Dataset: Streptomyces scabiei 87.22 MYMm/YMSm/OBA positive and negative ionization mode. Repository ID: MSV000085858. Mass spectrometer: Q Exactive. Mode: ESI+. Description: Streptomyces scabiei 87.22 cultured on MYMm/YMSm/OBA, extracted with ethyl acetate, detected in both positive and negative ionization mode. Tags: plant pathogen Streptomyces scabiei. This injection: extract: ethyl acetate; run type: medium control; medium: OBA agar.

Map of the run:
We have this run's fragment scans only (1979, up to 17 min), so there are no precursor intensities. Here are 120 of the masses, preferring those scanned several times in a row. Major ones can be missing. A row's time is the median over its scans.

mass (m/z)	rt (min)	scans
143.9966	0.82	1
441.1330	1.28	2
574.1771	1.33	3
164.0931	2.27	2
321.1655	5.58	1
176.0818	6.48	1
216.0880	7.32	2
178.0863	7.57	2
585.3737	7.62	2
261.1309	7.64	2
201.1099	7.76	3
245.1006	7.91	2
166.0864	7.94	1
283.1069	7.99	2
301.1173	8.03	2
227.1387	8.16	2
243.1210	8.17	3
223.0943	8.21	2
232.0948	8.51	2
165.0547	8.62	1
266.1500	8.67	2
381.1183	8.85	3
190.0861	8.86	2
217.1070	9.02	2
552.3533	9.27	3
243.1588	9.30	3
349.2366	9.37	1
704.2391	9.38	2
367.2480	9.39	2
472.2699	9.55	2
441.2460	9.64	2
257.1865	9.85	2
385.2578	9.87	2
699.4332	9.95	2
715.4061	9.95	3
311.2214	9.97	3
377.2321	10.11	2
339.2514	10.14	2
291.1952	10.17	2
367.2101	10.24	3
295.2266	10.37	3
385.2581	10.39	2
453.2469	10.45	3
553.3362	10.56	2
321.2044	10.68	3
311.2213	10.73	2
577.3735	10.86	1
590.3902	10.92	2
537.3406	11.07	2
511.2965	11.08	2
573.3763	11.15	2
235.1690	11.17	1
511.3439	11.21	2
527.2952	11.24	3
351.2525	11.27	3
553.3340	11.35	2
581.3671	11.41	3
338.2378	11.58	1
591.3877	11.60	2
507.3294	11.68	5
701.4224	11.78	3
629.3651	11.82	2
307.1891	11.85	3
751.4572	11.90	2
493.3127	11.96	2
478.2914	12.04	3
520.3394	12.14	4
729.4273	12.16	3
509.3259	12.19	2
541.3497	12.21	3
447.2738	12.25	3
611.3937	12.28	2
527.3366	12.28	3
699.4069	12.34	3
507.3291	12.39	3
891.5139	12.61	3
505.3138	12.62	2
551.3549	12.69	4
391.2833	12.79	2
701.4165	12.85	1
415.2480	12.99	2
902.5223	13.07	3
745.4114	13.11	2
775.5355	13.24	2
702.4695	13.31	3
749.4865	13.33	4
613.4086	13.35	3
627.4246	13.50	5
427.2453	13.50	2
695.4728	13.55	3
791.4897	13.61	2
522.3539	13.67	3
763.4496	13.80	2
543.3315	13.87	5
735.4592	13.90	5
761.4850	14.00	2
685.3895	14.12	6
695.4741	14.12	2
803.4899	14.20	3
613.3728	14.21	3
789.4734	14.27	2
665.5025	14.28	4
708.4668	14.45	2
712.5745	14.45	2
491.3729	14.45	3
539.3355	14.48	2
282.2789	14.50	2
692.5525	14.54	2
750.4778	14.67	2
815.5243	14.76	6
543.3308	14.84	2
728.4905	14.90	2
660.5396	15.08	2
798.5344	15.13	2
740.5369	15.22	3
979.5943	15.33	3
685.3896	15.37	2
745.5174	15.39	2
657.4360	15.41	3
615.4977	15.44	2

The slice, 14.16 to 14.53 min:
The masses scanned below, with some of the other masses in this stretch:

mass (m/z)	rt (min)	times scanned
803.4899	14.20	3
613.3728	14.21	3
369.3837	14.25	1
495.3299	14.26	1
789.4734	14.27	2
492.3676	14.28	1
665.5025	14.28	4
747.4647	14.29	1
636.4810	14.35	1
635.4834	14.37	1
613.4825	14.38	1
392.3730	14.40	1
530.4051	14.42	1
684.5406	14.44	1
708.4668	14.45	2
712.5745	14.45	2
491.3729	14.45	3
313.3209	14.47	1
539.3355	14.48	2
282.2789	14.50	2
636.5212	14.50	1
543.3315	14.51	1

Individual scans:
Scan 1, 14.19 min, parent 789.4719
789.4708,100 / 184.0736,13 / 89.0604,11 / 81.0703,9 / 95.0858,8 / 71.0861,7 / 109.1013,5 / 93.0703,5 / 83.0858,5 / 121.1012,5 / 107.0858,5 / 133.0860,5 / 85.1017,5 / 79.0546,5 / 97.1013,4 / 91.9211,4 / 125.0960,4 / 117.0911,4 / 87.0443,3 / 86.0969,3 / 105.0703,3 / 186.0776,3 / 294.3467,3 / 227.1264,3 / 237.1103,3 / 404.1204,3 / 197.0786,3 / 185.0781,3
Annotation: Fragments with one fitting formula: 133.0860 C6H13O3+, 125.0960 C8H13O+, 121.1012 C9H13+, 117.0911 C6H13O2+, 109.1013 C8H13+, 107.0858 C8H11+, 105.0703 C8H9+, 97.1013 C7H13+, 95.0858 C7H11+, 93.0703 C7H9+, 89.0604 C4H9O2+, 87.0443 C4H7O2+, 86.0969 C5H12N+, 85.1017 C6H13+, 83.0858 C6H11+, 81.0703 C6H9+, 79.0546 C6H7+, 71.0861 C5H11+. Formula: undetermined. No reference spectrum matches.

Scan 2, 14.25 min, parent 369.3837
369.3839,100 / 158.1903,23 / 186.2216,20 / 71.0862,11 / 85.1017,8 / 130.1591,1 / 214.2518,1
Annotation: Likely 1-decyl-3-dodecylurea, CCCCCCCCCCCCNC(=O)NCCCCCCCCCC or a close isomer (C23H48N2O, [M+H]+). (p = 0.73).
Fragment ions: m/z 71.0862 C5H11+ | m/z 85.1017 C6H13+ | m/z 130.1591 C8H20N+ | m/z 158.1903 C10H24N+ | m/z 186.2216 C12H28N+ loss of C11H21NO | m/z 369.3839 C23H49N2O+ (precursor)

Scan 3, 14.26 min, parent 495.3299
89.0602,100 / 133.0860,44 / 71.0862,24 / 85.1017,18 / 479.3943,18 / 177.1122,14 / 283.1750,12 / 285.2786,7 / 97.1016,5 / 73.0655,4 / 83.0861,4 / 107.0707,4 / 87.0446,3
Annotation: Best ion formula, uncertain: C26H48NaO7+.
Fragment ions: m/z 71.0862 C5H11+ | m/z 73.0655 C4H9O+ | m/z 85.1017 C6H13+ | m/z 97.1016 C7H13+ | m/z 283.1750 C12H27O7+ | m/z 285.2786 C18H37O2+

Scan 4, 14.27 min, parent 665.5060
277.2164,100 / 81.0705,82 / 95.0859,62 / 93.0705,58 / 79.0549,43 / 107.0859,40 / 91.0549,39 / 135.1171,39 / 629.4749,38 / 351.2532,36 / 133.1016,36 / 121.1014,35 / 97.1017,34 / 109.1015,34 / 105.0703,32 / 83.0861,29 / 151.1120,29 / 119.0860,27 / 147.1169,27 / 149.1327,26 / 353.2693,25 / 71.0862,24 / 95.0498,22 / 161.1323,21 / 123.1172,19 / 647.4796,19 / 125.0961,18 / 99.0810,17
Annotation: Fragments with one fitting formula: 161.1323 C12H17+, 151.1120 C10H15O+, 149.1327 C11H17+, 147.1169 C11H15+, 135.1171 C10H15+, 133.1016 C10H13+, 125.0961 C8H13O+, 123.1172 C9H15+, 121.1014 C9H13+, 119.0860 C9H11+, 109.1015 C8H13+, 107.0859 C8H11+, 105.0703 C8H9+, 99.0810 C6H11O+, 97.1017 C7H13+, 95.0859 C7H11+, 95.0498 C6H7O+, 93.0705 C7H9+, 91.0549 C7H7+, 83.0861 C6H11+, 81.0705 C6H9+, 71.0862 C5H11+. Formula: undetermined. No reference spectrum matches.

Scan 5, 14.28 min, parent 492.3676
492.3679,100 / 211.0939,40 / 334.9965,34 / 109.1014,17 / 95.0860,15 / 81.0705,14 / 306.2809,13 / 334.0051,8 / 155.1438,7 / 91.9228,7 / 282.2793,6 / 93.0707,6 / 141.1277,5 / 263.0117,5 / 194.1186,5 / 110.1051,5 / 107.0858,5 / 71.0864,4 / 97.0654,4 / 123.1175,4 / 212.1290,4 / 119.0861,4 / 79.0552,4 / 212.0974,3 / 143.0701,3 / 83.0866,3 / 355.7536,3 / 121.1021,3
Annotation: Best ion formula, uncertain: C29H50NO5+.

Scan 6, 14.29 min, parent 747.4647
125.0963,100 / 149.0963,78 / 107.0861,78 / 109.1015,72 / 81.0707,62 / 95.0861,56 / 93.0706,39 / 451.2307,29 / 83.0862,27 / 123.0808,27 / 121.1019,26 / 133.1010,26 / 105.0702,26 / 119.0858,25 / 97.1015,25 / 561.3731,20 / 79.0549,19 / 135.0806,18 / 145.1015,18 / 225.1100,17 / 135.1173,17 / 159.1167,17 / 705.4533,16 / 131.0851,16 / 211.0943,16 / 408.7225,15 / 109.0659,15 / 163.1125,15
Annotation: Fragments with one fitting formula: 163.1125 C11H15O+, 159.1167 C12H15+, 149.0963 C10H13O+, 145.1015 C11H13+, 135.1173 C10H15+, 135.0806 C9H11O+, 133.1010 C10H13+, 125.0963 C8H13O+, 123.0808 C8H11O+, 121.1019 C9H13+, 119.0858 C9H11+, 109.1015 C8H13+, 107.0861 C8H11+, 105.0702 C8H9+, 97.1015 C7H13+, 95.0861 C7H11+, 79.0549 C6H7+. Formula candidates: C40H68NaO11+, score 0.20. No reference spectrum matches.

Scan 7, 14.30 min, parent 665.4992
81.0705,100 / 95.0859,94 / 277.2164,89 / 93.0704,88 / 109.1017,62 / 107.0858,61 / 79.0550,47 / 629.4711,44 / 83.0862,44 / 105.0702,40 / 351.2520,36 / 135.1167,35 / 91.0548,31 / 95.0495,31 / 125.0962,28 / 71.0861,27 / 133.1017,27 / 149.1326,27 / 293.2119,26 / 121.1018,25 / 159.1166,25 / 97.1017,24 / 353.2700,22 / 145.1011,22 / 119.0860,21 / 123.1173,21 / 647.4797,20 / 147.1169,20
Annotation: Formula candidates: C39H69O8+, score 0.71. Top candidate: [M+H]+ of C39H68O8. If C39H69O8+: peaks explained: 353.2700 C21H37O4+, 293.2119 C18H29O3+, 277.2164 C18H29O2+, 159.1166 C12H15+, 149.1326 C11H17+, 147.1169 C11H15+, 145.1011 C11H13+, 135.1167 C10H15+, 133.1017 C10H13+, 125.0962 C8H13O+, 123.1173 C9H15+, 121.1018 C9H13+, 119.0860 C9H11+, 109.1017 C8H13+, 107.0858 C8H11+, 105.0702 C8H9+, 97.1017 C7H13+, 95.0859 C7H11+, 95.0495 C6H7O+, 93.0704 C7H9+, 91.0548 C7H7+, 83.0862 C6H11+, 81.0705 C6H9+, 79.0550 C6H7+, 71.0861 C5H11+. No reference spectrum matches.

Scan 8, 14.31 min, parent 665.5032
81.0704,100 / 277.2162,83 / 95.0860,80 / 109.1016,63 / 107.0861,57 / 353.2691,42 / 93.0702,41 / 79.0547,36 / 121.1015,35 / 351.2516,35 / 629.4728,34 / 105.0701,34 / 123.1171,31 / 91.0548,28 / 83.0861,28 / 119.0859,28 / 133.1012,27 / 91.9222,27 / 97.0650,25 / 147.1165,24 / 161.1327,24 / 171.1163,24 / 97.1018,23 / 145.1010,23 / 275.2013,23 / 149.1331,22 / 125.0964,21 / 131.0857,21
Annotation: Fragments with one fitting formula: 161.1327 C12H17+, 149.1331 C11H17+, 145.1010 C11H13+, 133.1012 C10H13+, 131.0857 C10H11+, 125.0964 C8H13O+, 123.1171 C9H15+, 121.1015 C9H13+, 119.0859 C9H11+, 109.1016 C8H13+, 107.0861 C8H11+, 105.0701 C8H9+, 97.1018 C7H13+, 97.0650 C6H9O+, 95.0860 C7H11+, 93.0702 C7H9+, 91.0548 C7H7+, 83.0861 C6H11+, 81.0704 C6H9+, 79.0547 C6H7+. Formula candidates: C37H69N4O4S+, score 0.17; C45H65N2O2+, score 0.13. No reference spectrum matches.

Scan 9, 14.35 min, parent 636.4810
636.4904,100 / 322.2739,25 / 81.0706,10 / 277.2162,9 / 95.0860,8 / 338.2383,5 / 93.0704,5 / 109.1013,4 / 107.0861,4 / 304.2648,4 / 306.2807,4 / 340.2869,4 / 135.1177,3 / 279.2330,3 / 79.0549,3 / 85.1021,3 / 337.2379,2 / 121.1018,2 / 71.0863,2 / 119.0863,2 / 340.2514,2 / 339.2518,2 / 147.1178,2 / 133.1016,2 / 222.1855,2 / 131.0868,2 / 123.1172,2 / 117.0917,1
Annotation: Fragments with one fitting formula: 133.1016 C10H13+, 123.1172 C9H15+, 121.1018 C9H13+, 109.1013 C8H13+, 107.0861 C8H11+, 95.0860 C7H11+, 93.0704 C7H9+, 79.0549 C6H7+. Formula: undetermined. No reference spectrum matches.

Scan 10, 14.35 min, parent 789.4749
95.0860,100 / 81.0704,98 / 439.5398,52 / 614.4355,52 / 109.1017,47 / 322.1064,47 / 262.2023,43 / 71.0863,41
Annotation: [M+Na]+ of C42H70O12; a weak lead is COC1CC(CC2CCC(C)C(C(C)C(=O)O)O2)OC2(OC(C)(C3CCC(C)(C4OC(C5OC(O)(COC(C)=O)C(C)CC5C)CC4C)O3)CC2C)C1C or something close to it. This ion alone may not settle the call. (p = 0.51).
Fragment ions: m/z 71.0863 C5H11+ | m/z 81.0704 C6H9+ | m/z 95.0860 C7H11+ | m/z 109.1017 C8H13+ | m/z 614.4355 C41H58O4+•

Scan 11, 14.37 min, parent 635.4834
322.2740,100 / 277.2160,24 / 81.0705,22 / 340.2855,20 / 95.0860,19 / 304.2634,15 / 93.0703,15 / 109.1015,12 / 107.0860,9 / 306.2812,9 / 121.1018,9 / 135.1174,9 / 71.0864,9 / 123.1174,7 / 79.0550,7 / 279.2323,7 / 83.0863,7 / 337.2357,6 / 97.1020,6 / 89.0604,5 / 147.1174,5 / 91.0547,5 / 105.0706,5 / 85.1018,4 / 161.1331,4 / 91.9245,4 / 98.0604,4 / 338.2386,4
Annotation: Fragments with one fitting formula: 135.1174 C10H15+, 123.1174 C9H15+, 121.1018 C9H13+, 109.1015 C8H13+, 107.0860 C8H11+, 95.0860 C7H11+, 93.0703 C7H9+, 81.0705 C6H9+. Formula candidates: C33H67N2O9+, score 0.31. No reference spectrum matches.

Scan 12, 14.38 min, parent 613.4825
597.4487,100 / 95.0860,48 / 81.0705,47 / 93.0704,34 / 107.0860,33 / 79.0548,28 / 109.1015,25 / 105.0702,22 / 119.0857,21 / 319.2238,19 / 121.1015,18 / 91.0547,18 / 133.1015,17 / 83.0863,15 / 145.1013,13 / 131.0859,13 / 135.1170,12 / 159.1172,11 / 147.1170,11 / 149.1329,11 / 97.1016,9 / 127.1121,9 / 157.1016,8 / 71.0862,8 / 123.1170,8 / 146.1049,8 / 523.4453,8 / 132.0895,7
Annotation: Best ion formula, uncertain: C39H65O5+. (p = 0.82).
Fragment ions: m/z 71.0862 C5H11+ | m/z 79.0548 C6H7+ | m/z 81.0705 C6H9+ | m/z 83.0863 C6H11+ | m/z 91.0547 C7H7+ | m/z 93.0704 C7H9+ | m/z 95.0860 C7H11+ | m/z 97.1016 C7H13+ | m/z 105.0702 C8H9+ | m/z 107.0860 C8H11+ | m/z 109.1015 C8H13+ | m/z 119.0857 C9H11+ | m/z 121.1015 C9H13+ | m/z 123.1170 C9H15+ | m/z 127.1121 C8H15O+ | m/z 131.0859 C10H11+ | m/z 133.1015 C10H13+ | m/z 135.1170 C10H15+ | m/z 145.1013 C11H13+ | m/z 147.1170 C11H15+ | m/z 149.1329 C11H17+ | m/z 157.1016 C12H13+ | m/z 159.1172 C12H15+

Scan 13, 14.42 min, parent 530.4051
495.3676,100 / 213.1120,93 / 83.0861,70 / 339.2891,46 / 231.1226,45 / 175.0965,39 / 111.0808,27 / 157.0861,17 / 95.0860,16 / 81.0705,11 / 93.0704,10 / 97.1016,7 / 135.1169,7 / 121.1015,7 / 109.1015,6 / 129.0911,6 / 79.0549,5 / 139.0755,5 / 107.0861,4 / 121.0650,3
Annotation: Best ion formula, uncertain: C29H56NO7+.
Fragment ions: m/z 79.0549 C6H7+ | m/z 81.0705 C6H9+ | m/z 83.0861 C6H11+ | m/z 93.0704 C7H9+ | m/z 95.0860 C7H11+ | m/z 97.1016 C7H13+ | m/z 107.0861 C8H11+ | m/z 109.1015 C8H13+ | m/z 111.0808 C7H11O+ | m/z 121.1015 C9H13+ | m/z 129.0911 C7H13O2+ | m/z 135.1169 C10H15+ | m/z 139.0755 C8H11O2+ | m/z 157.0861 C8H13O3+ | m/z 175.0965 C8H15O4+ | m/z 213.1120 C11H17O4+ | m/z 231.1226 C11H19O5+ | m/z 339.2891 C21H39O3+ loss of C8H17NO4 | m/z 495.3676 C29H51O6+ loss of H2O + NH3

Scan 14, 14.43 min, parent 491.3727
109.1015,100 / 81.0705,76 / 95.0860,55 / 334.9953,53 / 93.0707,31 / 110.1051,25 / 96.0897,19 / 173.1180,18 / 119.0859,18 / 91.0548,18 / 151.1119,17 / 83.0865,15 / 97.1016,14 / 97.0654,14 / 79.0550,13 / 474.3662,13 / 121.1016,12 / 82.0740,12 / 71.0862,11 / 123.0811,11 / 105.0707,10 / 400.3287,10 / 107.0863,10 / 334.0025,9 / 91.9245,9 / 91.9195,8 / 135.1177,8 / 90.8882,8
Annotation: Best ion formula, uncertain: C30H51O5+. (p = 0.78).
Fragment ions: m/z 71.0862 C5H11+ | m/z 79.0550 C6H7+ | m/z 81.0705 C6H9+ | m/z 83.0865 C6H11+ | m/z 91.0548 C7H7+ | m/z 93.0707 C7H9+ | m/z 95.0860 C7H11+ | m/z 97.0654 C6H9O+ | m/z 97.1016 C7H13+ | m/z 105.0707 C8H9+ | m/z 107.0863 C8H11+ | m/z 109.1015 C8H13+ | m/z 119.0859 C9H11+ | m/z 121.1016 C9H13+ | m/z 123.0811 C8H11O+ | m/z 135.1177 C10H15+ | m/z 151.1119 C10H15O+ | m/z 173.1180 C9H17O3+

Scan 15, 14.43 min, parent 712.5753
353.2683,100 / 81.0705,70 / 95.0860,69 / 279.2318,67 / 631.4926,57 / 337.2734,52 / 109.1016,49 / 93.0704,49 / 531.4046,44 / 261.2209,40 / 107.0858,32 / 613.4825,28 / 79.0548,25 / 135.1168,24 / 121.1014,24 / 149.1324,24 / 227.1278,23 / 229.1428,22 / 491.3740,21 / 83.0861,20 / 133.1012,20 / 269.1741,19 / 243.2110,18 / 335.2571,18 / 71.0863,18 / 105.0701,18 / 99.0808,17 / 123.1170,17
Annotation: Fragments with one fitting formula: 149.1324 C11H17+, 135.1168 C10H15+, 133.1012 C10H13+, 123.1170 C9H15+, 121.1014 C9H13+, 109.1016 C8H13+, 107.0858 C8H11+, 105.0701 C8H9+, 99.0808 C6H11O+, 95.0860 C7H11+, 93.0704 C7H9+, 83.0861 C6H11+, 81.0705 C6H9+, 79.0548 C6H7+. Formula: undetermined. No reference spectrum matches.

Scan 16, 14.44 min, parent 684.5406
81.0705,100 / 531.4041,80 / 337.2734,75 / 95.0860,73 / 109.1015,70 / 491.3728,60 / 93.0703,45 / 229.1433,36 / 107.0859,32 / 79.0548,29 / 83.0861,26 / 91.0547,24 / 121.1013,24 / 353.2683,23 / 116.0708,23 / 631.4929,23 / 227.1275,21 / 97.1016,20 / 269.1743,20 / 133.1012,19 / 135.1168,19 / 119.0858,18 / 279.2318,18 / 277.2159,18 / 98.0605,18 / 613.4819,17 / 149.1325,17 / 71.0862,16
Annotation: Fragments with one fitting formula: 149.1325 C11H17+, 135.1168 C10H15+, 133.1012 C10H13+, 121.1013 C9H13+, 119.0858 C9H11+, 116.0708 C5H10NO2+, 109.1015 C8H13+, 107.0859 C8H11+, 98.0605 C5H8NO+, 97.1016 C7H13+, 95.0860 C7H11+, 93.0703 C7H9+, 91.0547 C7H7+, 83.0861 C6H11+, 81.0705 C6H9+, 79.0548 C6H7+. Formula: undetermined. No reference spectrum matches.

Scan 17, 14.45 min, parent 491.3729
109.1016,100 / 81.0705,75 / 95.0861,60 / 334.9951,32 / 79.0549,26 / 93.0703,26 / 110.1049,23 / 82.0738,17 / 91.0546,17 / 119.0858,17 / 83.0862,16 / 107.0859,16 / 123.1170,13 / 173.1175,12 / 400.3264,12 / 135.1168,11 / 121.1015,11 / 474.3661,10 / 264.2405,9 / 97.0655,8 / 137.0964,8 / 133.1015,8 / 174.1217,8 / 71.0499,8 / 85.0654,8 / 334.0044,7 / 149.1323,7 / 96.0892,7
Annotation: Best ion formula, uncertain: C30H51O5+. (p = 0.78).
Fragment ions: m/z 71.0499 C4H7O+ | m/z 79.0549 C6H7+ | m/z 81.0705 C6H9+ | m/z 83.0862 C6H11+ | m/z 85.0654 C5H9O+ | m/z 91.0546 C7H7+ | m/z 93.0703 C7H9+ | m/z 95.0861 C7H11+ | m/z 97.0655 C6H9O+ | m/z 107.0859 C8H11+ | m/z 109.1016 C8H13+ | m/z 119.0858 C9H11+ | m/z 121.1015 C9H13+ | m/z 123.1170 C9H15+ | m/z 133.1015 C10H13+ | m/z 135.1168 C10H15+ | m/z 137.0964 C9H13O+ | m/z 149.1323 C11H17+ | m/z 173.1175 C9H17O3+

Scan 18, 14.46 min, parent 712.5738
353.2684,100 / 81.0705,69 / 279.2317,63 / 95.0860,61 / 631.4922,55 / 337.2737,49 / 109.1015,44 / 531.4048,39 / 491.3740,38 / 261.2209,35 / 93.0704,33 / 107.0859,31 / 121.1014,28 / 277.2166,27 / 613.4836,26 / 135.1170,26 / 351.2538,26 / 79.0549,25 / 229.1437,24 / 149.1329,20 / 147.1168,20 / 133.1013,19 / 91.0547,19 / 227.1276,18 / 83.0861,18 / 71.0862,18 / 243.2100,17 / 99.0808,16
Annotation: Fragments with one fitting formula: 149.1329 C11H17+, 147.1168 C11H15+, 135.1170 C10H15+, 133.1013 C10H13+, 121.1014 C9H13+, 109.1015 C8H13+, 107.0859 C8H11+, 99.0808 C6H11O+, 95.0860 C7H11+, 93.0704 C7H9+, 91.0547 C7H7+, 83.0861 C6H11+, 81.0705 C6H9+, 71.0862 C5H11+. Formula: undetermined. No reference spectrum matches.

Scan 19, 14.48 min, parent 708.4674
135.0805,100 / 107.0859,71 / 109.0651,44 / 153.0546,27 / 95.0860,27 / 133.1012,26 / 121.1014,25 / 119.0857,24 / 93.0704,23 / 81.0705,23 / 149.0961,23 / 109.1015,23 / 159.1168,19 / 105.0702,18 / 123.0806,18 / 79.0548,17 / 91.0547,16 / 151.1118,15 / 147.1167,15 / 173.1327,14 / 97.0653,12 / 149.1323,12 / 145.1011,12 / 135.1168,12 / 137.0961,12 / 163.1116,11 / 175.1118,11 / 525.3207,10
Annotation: Level 4: C39H62O10 | [M+NH4]+.
Fragment ions: m/z 79.0548 C6H7+ | m/z 81.0705 C6H9+ | m/z 91.0547 C7H7+ | m/z 93.0704 C7H9+ | m/z 95.0860 C7H11+ | m/z 97.0653 C6H9O+ | m/z 105.0702 C8H9+ | m/z 107.0859 C8H11+ | m/z 109.0651 C7H9O+ | m/z 109.1015 C8H13+ | m/z 119.0857 C9H11+ | m/z 121.1014 C9H13+ | m/z 123.0806 C8H11O+ | m/z 133.1012 C10H13+ | m/z 135.0805 C9H11O+ | m/z 135.1168 C10H15+ | m/z 137.0961 C9H13O+ | m/z 145.1011 C11H13+ | m/z 147.1167 C11H15+ | m/z 149.0961 C10H13O+ | m/z 149.1323 C11H17+ | m/z 151.1118 C10H15O+ | m/z 153.0546 C8H9O3+ | m/z 159.1168 C12H15+ | m/z 163.1116 C11H15O+ | m/z 173.1327 C13H17+ | m/z 175.1118 C12H15O+

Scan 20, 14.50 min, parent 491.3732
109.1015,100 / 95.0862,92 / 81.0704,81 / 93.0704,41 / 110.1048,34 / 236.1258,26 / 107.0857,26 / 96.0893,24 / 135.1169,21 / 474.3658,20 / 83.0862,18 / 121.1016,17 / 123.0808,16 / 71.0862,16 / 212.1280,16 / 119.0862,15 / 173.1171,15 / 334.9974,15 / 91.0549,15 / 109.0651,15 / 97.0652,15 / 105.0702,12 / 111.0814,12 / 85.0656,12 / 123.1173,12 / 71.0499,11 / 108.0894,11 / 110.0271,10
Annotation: Best ion formula, uncertain: C30H51O5+. (p = 0.78).
Fragment ions: m/z 71.0499 C4H7O+ | m/z 71.0862 C5H11+ | m/z 81.0704 C6H9+ | m/z 83.0862 C6H11+ | m/z 85.0656 C5H9O+ | m/z 91.0549 C7H7+ | m/z 93.0704 C7H9+ | m/z 95.0862 C7H11+ | m/z 97.0652 C6H9O+ | m/z 105.0702 C8H9+ | m/z 107.0857 C8H11+ | m/z 109.0651 C7H9O+ | m/z 109.1015 C8H13+ | m/z 111.0814 C7H11O+ | m/z 119.0862 C9H11+ | m/z 121.1016 C9H13+ | m/z 123.0808 C8H11O+ | m/z 123.1173 C9H15+ | m/z 135.1169 C10H15+ | m/z 173.1171 C9H17O3+

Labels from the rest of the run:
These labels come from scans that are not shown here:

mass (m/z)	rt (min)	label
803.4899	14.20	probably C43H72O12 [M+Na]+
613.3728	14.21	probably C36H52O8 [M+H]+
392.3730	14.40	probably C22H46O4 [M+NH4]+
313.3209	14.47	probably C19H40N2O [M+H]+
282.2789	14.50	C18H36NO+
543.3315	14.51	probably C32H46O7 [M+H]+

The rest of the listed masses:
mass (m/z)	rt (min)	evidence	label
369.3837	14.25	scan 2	likely 1-decyl-3-dodecylurea or an isomer, C23H48N2O [M+H]+, usually a lab contaminant
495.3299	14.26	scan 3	tentatively C26H48NaO7+
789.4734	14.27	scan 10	tentatively COC1CC(CC2CCC(C)C(C(C)C(=O)O)O2)OC2(OC(C)(C3CCC(C)(C4OC(C5OC(O)(COC(C)=O)C(C)CC5C)CC4C)O3)CC2C)C1C or an isomer, C42H70O12 [M+Na]+
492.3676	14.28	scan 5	tentatively C29H50NO5+
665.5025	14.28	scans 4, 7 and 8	unknown
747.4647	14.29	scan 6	unknown
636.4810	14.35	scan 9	unknown
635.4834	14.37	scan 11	unknown
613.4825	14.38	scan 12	tentatively C39H65O5+
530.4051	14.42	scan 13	tentatively C29H56NO7+
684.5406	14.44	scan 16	unknown
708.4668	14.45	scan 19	probably C39H62O10 [M+NH4]+
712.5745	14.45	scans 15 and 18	unknown
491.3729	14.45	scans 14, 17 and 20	tentatively C30H51O5+
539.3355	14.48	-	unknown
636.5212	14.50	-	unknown